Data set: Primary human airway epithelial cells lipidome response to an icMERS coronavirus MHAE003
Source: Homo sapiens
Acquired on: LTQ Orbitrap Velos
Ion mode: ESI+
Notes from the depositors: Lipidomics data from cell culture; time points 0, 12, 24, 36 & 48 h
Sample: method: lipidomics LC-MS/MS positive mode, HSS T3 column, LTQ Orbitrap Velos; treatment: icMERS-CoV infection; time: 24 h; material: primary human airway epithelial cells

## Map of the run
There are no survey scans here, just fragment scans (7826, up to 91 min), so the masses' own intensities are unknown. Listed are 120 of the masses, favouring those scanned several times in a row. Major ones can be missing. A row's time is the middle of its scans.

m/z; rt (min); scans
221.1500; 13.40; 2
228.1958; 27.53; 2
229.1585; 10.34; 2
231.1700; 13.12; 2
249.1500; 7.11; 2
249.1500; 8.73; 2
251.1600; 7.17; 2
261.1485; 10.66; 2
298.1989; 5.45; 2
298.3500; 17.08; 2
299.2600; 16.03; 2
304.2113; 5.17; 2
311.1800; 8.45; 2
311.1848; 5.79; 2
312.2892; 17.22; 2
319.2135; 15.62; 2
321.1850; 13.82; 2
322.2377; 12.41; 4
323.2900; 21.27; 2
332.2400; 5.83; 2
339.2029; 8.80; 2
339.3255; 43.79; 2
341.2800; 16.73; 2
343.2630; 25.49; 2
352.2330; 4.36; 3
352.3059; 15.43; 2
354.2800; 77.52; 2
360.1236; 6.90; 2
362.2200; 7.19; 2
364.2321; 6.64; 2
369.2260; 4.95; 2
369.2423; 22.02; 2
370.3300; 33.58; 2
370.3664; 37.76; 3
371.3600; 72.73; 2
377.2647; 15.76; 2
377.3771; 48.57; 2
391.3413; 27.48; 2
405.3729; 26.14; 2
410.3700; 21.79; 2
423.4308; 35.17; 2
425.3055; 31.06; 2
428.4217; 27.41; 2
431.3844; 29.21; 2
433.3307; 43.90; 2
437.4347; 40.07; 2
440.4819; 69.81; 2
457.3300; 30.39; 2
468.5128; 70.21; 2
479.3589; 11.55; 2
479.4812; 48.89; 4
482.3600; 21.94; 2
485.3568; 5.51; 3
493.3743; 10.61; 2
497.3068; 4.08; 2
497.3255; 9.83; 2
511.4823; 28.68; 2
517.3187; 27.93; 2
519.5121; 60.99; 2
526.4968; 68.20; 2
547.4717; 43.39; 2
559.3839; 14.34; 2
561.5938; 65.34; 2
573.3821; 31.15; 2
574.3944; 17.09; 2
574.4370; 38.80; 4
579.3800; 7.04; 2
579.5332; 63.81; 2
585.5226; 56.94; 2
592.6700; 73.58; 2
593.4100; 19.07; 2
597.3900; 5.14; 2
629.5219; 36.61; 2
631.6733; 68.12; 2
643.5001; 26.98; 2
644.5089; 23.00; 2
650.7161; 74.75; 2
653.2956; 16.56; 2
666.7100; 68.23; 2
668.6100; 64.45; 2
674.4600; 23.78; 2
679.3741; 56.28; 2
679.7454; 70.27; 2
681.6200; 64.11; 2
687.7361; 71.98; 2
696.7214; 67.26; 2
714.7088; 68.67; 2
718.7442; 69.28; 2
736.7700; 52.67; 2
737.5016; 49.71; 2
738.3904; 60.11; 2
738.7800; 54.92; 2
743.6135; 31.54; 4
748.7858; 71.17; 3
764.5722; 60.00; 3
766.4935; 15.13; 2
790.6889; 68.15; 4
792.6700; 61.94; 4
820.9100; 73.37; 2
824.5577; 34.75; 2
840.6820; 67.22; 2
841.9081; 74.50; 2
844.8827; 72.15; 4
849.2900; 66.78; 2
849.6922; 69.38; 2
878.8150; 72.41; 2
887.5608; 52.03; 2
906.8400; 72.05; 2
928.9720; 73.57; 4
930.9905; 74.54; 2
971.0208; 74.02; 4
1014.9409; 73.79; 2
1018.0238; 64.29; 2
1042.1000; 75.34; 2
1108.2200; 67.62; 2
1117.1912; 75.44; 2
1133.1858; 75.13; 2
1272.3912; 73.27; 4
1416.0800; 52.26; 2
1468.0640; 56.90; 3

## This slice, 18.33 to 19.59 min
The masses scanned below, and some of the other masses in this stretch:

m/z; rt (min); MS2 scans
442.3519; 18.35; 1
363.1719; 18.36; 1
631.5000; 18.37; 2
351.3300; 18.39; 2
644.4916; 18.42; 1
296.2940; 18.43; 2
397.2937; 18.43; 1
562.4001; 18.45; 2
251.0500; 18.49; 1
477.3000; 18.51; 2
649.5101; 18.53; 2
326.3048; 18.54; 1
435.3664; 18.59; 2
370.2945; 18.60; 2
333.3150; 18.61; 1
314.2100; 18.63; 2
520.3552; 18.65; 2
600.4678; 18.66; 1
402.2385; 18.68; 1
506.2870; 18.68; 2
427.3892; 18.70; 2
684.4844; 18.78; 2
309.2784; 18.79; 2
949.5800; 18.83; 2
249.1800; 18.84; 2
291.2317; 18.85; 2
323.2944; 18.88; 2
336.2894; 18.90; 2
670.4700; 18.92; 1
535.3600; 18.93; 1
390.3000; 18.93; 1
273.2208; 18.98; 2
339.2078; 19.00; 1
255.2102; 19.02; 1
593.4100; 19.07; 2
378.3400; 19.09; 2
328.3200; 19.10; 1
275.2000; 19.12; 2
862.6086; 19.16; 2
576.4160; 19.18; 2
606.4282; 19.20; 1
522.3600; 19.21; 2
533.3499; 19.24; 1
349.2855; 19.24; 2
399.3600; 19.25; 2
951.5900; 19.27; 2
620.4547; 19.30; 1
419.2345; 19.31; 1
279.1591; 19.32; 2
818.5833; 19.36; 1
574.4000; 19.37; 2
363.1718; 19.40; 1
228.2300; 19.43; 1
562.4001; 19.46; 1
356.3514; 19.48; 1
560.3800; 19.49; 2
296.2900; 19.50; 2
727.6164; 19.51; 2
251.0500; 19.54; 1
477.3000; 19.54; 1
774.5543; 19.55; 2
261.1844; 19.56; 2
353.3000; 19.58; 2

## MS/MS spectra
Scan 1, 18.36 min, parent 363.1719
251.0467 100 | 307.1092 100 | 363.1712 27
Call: Likely formula C20H27O4P ([M+H]+, ion C20H28O4P+). (p = 0.72). Likely class: Organic phosphoric acids and derivatives.
Assigned peaks: m/z 363.1712 precursor; m/z 307.1092 C16H20O4P+ (loss of C4H8); m/z 251.0467 C12H12O4P+
Candidates for C20H27O4P [M+H]+, with the chance of each: bis(4-tert-butylphenyl) hydrogen phosphate, CC(C)(C)c1ccc(OP(=O)(O)Oc2ccc(C(C)(C)C)cc2)cc1 0.28; bis(2-tert-butylphenyl) hydrogen phosphate, CC(C)(C)c1ccccc1OP(=O)(O)Oc1ccccc1C(C)(C)C 0.08; none of these 0.64

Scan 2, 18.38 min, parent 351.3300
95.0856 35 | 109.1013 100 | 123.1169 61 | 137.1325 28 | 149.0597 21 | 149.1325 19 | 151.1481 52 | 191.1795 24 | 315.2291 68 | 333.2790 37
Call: Small ions: 151.1481 C11H19+, 149.1325 C11H17+, 137.1325 C10H17+, 123.1169 C9H15+, 109.1013 C8H13+, 95.0856 C7H11+. No formula scored well. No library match.

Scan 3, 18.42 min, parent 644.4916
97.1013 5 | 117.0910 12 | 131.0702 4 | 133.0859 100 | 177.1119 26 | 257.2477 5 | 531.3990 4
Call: [M+NH4]+ of C32H66O11; a weak lead is CCCCCCCCCCCCOCCOCCOCCOCCOCCOCCOCCOCCOCCOCCO or something close to it. (p = 0.70). Likely class: Organooxygen compounds.
Assigned peaks: m/z 257.2477 C16H33O2+; m/z 177.1119 C8H17O4+; m/z 133.0859 C6H13O3+; m/z 131.0702 C6H11O3+; m/z 117.0910 C6H13O2+; m/z 97.1013 C7H13+

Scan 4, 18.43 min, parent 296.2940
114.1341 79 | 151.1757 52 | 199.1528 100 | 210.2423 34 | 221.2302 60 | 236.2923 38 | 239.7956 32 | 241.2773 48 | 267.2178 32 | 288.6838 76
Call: Ion formula C19H38NO+; adduct and structure open. A better scan would help confirm this. Some main peaks are unassigned, so the spectrum may be mixed.

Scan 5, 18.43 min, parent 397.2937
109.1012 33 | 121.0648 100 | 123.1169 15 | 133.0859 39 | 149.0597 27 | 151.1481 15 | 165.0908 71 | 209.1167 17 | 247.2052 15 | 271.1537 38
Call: [M+H]+ of C23H40O5; a weak lead is nonoxynol 4, CCCCCCCCCc1ccc(OCCOCCOCCOCCO)cc1 or something close to it. (p = 0.51).
Assigned peaks: m/z 271.1537 C14H23O5+; m/z 247.2052 C17H27O+; m/z 209.1167 C12H17O3+; m/z 165.0908 C10H13O2+; m/z 151.1481 C11H19+; m/z 149.0597 C9H9O2+; m/z 123.1169 C9H15+; m/z 121.0648 C8H9O+; m/z 109.1012 C8H13+
Candidates for C23H40O5 [M+H]+, with the chance of each: nonoxynol 4, CCCCCCCCCc1ccc(OCCOCCOCCOCCO)cc1 0.08; CCCCCCC(C)(C)c1ccc(OCCOCCOCCOCCO)cc1 0.06; none of these 0.86

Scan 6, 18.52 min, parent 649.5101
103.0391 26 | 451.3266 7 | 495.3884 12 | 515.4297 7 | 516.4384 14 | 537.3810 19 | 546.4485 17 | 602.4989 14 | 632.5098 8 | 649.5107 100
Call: Small ions: 103.0391 C4H7O3+. No formula scored well. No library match.

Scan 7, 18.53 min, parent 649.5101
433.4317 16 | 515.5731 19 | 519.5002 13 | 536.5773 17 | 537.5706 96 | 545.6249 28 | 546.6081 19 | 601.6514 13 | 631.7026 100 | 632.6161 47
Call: Reads as inorganic or metal-containing ion. (p = 0.65)

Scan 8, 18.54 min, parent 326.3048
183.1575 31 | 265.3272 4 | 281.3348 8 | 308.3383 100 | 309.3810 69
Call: Best ion formula, uncertain: C20H40NO2+. Some main peaks are unassigned, so the spectrum may be mixed.

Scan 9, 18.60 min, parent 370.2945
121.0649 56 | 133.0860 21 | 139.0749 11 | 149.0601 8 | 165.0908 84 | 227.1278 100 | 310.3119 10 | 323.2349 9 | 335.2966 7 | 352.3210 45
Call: Tentative formulas, best first: C21H40NO4+, score 0.82. Assuming C21H40NO4+: fragment formulas: 227.1278 C12H19O4+, 165.0908 C10H13O2+, 149.0601 C9H9O2+, 139.0749 C8H11O2+, 121.0649 C8H9O+. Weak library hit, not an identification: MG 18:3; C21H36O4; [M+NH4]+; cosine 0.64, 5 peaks.

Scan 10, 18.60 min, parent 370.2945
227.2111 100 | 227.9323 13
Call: Ion formula C21H40NO4+; adduct and structure open. A better scan would help confirm this.

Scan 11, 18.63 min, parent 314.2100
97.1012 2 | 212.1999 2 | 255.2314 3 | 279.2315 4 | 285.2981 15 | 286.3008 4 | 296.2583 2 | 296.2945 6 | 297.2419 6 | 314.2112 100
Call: Small ions: 97.1012 C7H13+. No formula scored well. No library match.

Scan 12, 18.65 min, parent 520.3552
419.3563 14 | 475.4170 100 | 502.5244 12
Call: Best ion formula, uncertain: C30H51NO4P+. A better scan would help confirm this. Some main peaks are unassigned, so the spectrum may be mixed.

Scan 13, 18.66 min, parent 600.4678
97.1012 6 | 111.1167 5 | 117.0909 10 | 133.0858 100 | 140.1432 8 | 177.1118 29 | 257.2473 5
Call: Likely Polidocanol, CCCCCCCCCCCCOCCOCCOCCOCCOCCOCCOCCOCCOCCO or a close isomer (C30H62O10, [M+NH4]+). (p = 0.90).
Assigned peaks: m/z 257.2473 C16H33O2+; m/z 177.1118 C8H17O4+; m/z 133.0858 C6H13O3+; m/z 117.0909 C6H13O2+; m/z 111.1167 C8H15+; m/z 97.1012 C7H13+

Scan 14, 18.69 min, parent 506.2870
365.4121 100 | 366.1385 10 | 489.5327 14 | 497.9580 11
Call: Ion formula C24H45NO8P+; adduct and structure open. A better scan would help confirm this. Some main peaks are unassigned, so the spectrum may be mixed.

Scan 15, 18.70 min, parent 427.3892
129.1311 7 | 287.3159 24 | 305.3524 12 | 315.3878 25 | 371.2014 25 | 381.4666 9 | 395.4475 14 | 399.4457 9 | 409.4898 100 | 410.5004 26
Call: Best ion formula, uncertain: C25H51N2O3+. A better scan would help confirm this.

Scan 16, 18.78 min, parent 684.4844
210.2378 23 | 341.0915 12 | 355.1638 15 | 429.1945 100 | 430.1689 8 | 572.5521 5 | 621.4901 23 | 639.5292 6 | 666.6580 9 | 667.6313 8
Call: Reads as siloxane background ion. A better scan would help confirm this. (p = 0.93)

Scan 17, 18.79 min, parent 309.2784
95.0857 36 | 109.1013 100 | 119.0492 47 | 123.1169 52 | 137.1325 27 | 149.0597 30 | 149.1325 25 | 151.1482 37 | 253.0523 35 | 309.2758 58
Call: Tentative formulas, best first: C20H37O2+, score 0.89. Assuming C20H37O2+: peaks explained: 151.1482 C11H19+, 149.1325 C11H17+, 137.1325 C10H17+, 123.1169 C9H15+, 109.1013 C8H13+, 95.0857 C7H11+. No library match. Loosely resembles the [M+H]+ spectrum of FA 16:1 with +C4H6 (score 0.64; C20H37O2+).

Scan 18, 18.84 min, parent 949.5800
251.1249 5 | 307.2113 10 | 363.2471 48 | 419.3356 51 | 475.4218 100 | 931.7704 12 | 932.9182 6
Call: Best ion formula, uncertain: C56H87O8P2+. A better scan would help confirm this.

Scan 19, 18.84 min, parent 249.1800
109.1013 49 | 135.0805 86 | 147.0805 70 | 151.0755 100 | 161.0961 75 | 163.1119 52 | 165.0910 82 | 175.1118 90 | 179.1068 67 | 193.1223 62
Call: No formula scored well. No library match.

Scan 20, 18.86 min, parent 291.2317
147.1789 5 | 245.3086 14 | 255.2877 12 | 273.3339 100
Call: Ion formula C19H31O2+; adduct and structure open. A better scan would help confirm this. Some main peaks are unassigned, so the spectrum may be mixed.

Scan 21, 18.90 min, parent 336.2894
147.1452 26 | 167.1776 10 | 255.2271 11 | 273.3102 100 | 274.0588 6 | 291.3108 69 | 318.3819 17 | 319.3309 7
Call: Best ion formula, uncertain: C21H38NO2+. Some main peaks are unassigned, so the spectrum may be mixed.

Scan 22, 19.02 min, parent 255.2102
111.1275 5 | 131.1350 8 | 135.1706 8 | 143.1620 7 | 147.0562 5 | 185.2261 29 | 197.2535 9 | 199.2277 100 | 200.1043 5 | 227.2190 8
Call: Ion formula C19H27+; adduct and structure open. This ion alone may not settle the call. Some main peaks are unassigned, so the spectrum may be mixed.

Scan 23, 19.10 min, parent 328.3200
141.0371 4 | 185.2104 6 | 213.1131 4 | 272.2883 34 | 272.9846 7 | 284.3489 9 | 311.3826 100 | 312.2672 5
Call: Ion formula C20H42NO2+; adduct and structure open. Some main peaks are unassigned, so the spectrum may be mixed.

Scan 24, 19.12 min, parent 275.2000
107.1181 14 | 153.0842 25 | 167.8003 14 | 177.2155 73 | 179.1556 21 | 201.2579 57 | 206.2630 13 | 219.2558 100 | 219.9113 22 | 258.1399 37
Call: Ion formula C18H27O2+; adduct and structure open. A better scan would help confirm this.

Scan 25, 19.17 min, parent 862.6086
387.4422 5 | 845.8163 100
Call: Best ion formula, uncertain: C42H88NO16+. A better scan would help confirm this. Some main peaks are unassigned, so the spectrum may be mixed.

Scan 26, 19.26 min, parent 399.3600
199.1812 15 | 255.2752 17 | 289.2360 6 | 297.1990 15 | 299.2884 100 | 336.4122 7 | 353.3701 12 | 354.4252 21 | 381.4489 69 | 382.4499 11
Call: Ion formula C23H47N2O3+; adduct and structure open. A better scan would help confirm this. Some main peaks are unassigned, so the spectrum may be mixed.

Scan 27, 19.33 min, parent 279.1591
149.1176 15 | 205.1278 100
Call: Best ion formula, uncertain: C16H23O4+. Some main peaks are unassigned, so the spectrum may be mixed.

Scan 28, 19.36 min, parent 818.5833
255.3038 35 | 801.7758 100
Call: Ion formula C40H84NO15+; adduct and structure open. A better scan would help confirm this. Some main peaks are unassigned, so the spectrum may be mixed.

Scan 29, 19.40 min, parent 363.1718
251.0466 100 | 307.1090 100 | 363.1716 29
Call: Likely formula C20H27O4P ([M+H]+, ion C20H28O4P+). (p = 0.72).
Assigned peaks: m/z 363.1716 precursor; m/z 307.1090 C16H20O4P+ (loss of C4H8); m/z 251.0466 C12H12O4P+
Candidates for C20H27O4P [M+H]+, with the chance of each: bis(4-tert-butylphenyl) hydrogen phosphate, CC(C)(C)c1ccc(OP(=O)(O)Oc2ccc(C(C)(C)C)cc2)cc1 0.28; bis(2-tert-butylphenyl) hydrogen phosphate, CC(C)(C)c1ccccc1OP(=O)(O)Oc1ccccc1C(C)(C)C 0.08; none of these 0.64

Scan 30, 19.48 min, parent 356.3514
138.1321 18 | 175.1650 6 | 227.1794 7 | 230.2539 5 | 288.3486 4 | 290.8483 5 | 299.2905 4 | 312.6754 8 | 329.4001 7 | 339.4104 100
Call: Best ion formula, uncertain: C22H46NO2+. Some main peaks are unassigned, so the spectrum may be mixed.

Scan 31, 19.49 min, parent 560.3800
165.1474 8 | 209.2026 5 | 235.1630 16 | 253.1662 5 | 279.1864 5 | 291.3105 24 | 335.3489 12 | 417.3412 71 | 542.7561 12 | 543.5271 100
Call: Best ion formula, uncertain: C29H54NO9+. A better scan would help confirm this. Some main peaks are unassigned, so the spectrum may be mixed.

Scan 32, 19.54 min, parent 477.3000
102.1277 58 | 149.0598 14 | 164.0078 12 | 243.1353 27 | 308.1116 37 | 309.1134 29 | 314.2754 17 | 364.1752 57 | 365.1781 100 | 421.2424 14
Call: Small ions: 102.1277 C6H16N+. No formula scored well. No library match.

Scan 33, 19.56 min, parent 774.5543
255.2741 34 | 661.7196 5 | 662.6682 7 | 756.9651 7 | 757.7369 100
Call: Ion formula C38H80NO14+; adduct and structure open. A better scan would help confirm this. Some main peaks are unassigned, so the spectrum may be mixed.

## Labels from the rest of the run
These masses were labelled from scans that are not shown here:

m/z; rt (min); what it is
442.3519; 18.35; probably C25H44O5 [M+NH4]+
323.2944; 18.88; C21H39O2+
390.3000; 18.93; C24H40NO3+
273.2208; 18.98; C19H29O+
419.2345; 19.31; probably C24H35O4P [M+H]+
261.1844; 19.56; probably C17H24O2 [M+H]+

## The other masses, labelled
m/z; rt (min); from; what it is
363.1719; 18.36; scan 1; probably C20H27O4P [M+H]+
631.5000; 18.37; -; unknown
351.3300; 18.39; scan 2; unknown
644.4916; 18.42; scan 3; tentatively CCCCCCCCCCCCOCCOCCOCCOCCOCCOCCOCCOCCOCCOCCO or an isomer, C32H66O11 [M+NH4]+, usually a lab contaminant
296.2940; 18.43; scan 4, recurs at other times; probably C19H38NO+ (the spectrum may be mixed) (perhaps background, or a peak's tail)
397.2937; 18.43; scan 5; tentatively nonoxynol 4 or an isomer, C23H40O5 [M+H]+, usually a lab contaminant
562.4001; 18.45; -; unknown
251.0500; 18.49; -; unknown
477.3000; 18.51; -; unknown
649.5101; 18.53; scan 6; unknown
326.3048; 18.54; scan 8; tentatively C20H40NO2+ (the spectrum may be mixed)
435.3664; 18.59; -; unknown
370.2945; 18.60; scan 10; probably C21H40NO4+
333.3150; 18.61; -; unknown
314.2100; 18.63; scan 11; unknown
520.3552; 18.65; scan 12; tentatively C30H51NO4P+ (the spectrum may be mixed)
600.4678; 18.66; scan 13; likely Polidocanol or an isomer, C30H62O10 [M+NH4]+, usually a lab contaminant
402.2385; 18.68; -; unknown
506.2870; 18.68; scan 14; probably C24H45NO8P+ (the spectrum may be mixed)
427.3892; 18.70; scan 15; tentatively C25H51N2O3+
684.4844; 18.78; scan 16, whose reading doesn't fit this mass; unknown
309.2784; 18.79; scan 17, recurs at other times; unknown (perhaps background, or a peak's tail)
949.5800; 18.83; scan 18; tentatively C56H87O8P2+
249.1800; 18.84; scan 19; unknown
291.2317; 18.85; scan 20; probably C19H31O2+ (the spectrum may be mixed)
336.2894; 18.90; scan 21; tentatively C21H38NO2+ (the spectrum may be mixed)
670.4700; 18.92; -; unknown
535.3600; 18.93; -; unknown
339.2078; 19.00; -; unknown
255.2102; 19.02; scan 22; probably C19H27+ (the spectrum may be mixed)
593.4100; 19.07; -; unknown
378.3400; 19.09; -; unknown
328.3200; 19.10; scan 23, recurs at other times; probably C20H42NO2+ (the spectrum may be mixed) (perhaps background, or a peak's tail)
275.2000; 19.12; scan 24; probably C18H27O2+
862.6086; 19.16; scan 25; tentatively C42H88NO16+ (the spectrum may be mixed)
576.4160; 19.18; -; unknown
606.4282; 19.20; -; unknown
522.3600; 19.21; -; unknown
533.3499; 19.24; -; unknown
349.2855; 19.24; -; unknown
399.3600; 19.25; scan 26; probably C23H47N2O3+ (the spectrum may be mixed)
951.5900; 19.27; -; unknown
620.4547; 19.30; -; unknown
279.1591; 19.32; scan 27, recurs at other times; tentatively C16H23O4+ (the spectrum may be mixed) (perhaps background, or a peak's tail)
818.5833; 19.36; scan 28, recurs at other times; probably C40H84NO15+ (the spectrum may be mixed) (perhaps background, or a peak's tail)
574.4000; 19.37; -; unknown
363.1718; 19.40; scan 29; probably C20H27O4P [M+H]+
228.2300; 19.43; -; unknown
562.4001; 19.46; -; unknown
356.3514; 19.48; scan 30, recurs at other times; tentatively C22H46NO2+ (the spectrum may be mixed) (perhaps background, or a peak's tail)
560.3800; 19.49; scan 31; tentatively C29H54NO9+ (the spectrum may be mixed)
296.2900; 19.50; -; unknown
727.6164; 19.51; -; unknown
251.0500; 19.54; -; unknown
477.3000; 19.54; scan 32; unknown
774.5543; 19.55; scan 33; probably C38H80NO14+ (the spectrum may be mixed)
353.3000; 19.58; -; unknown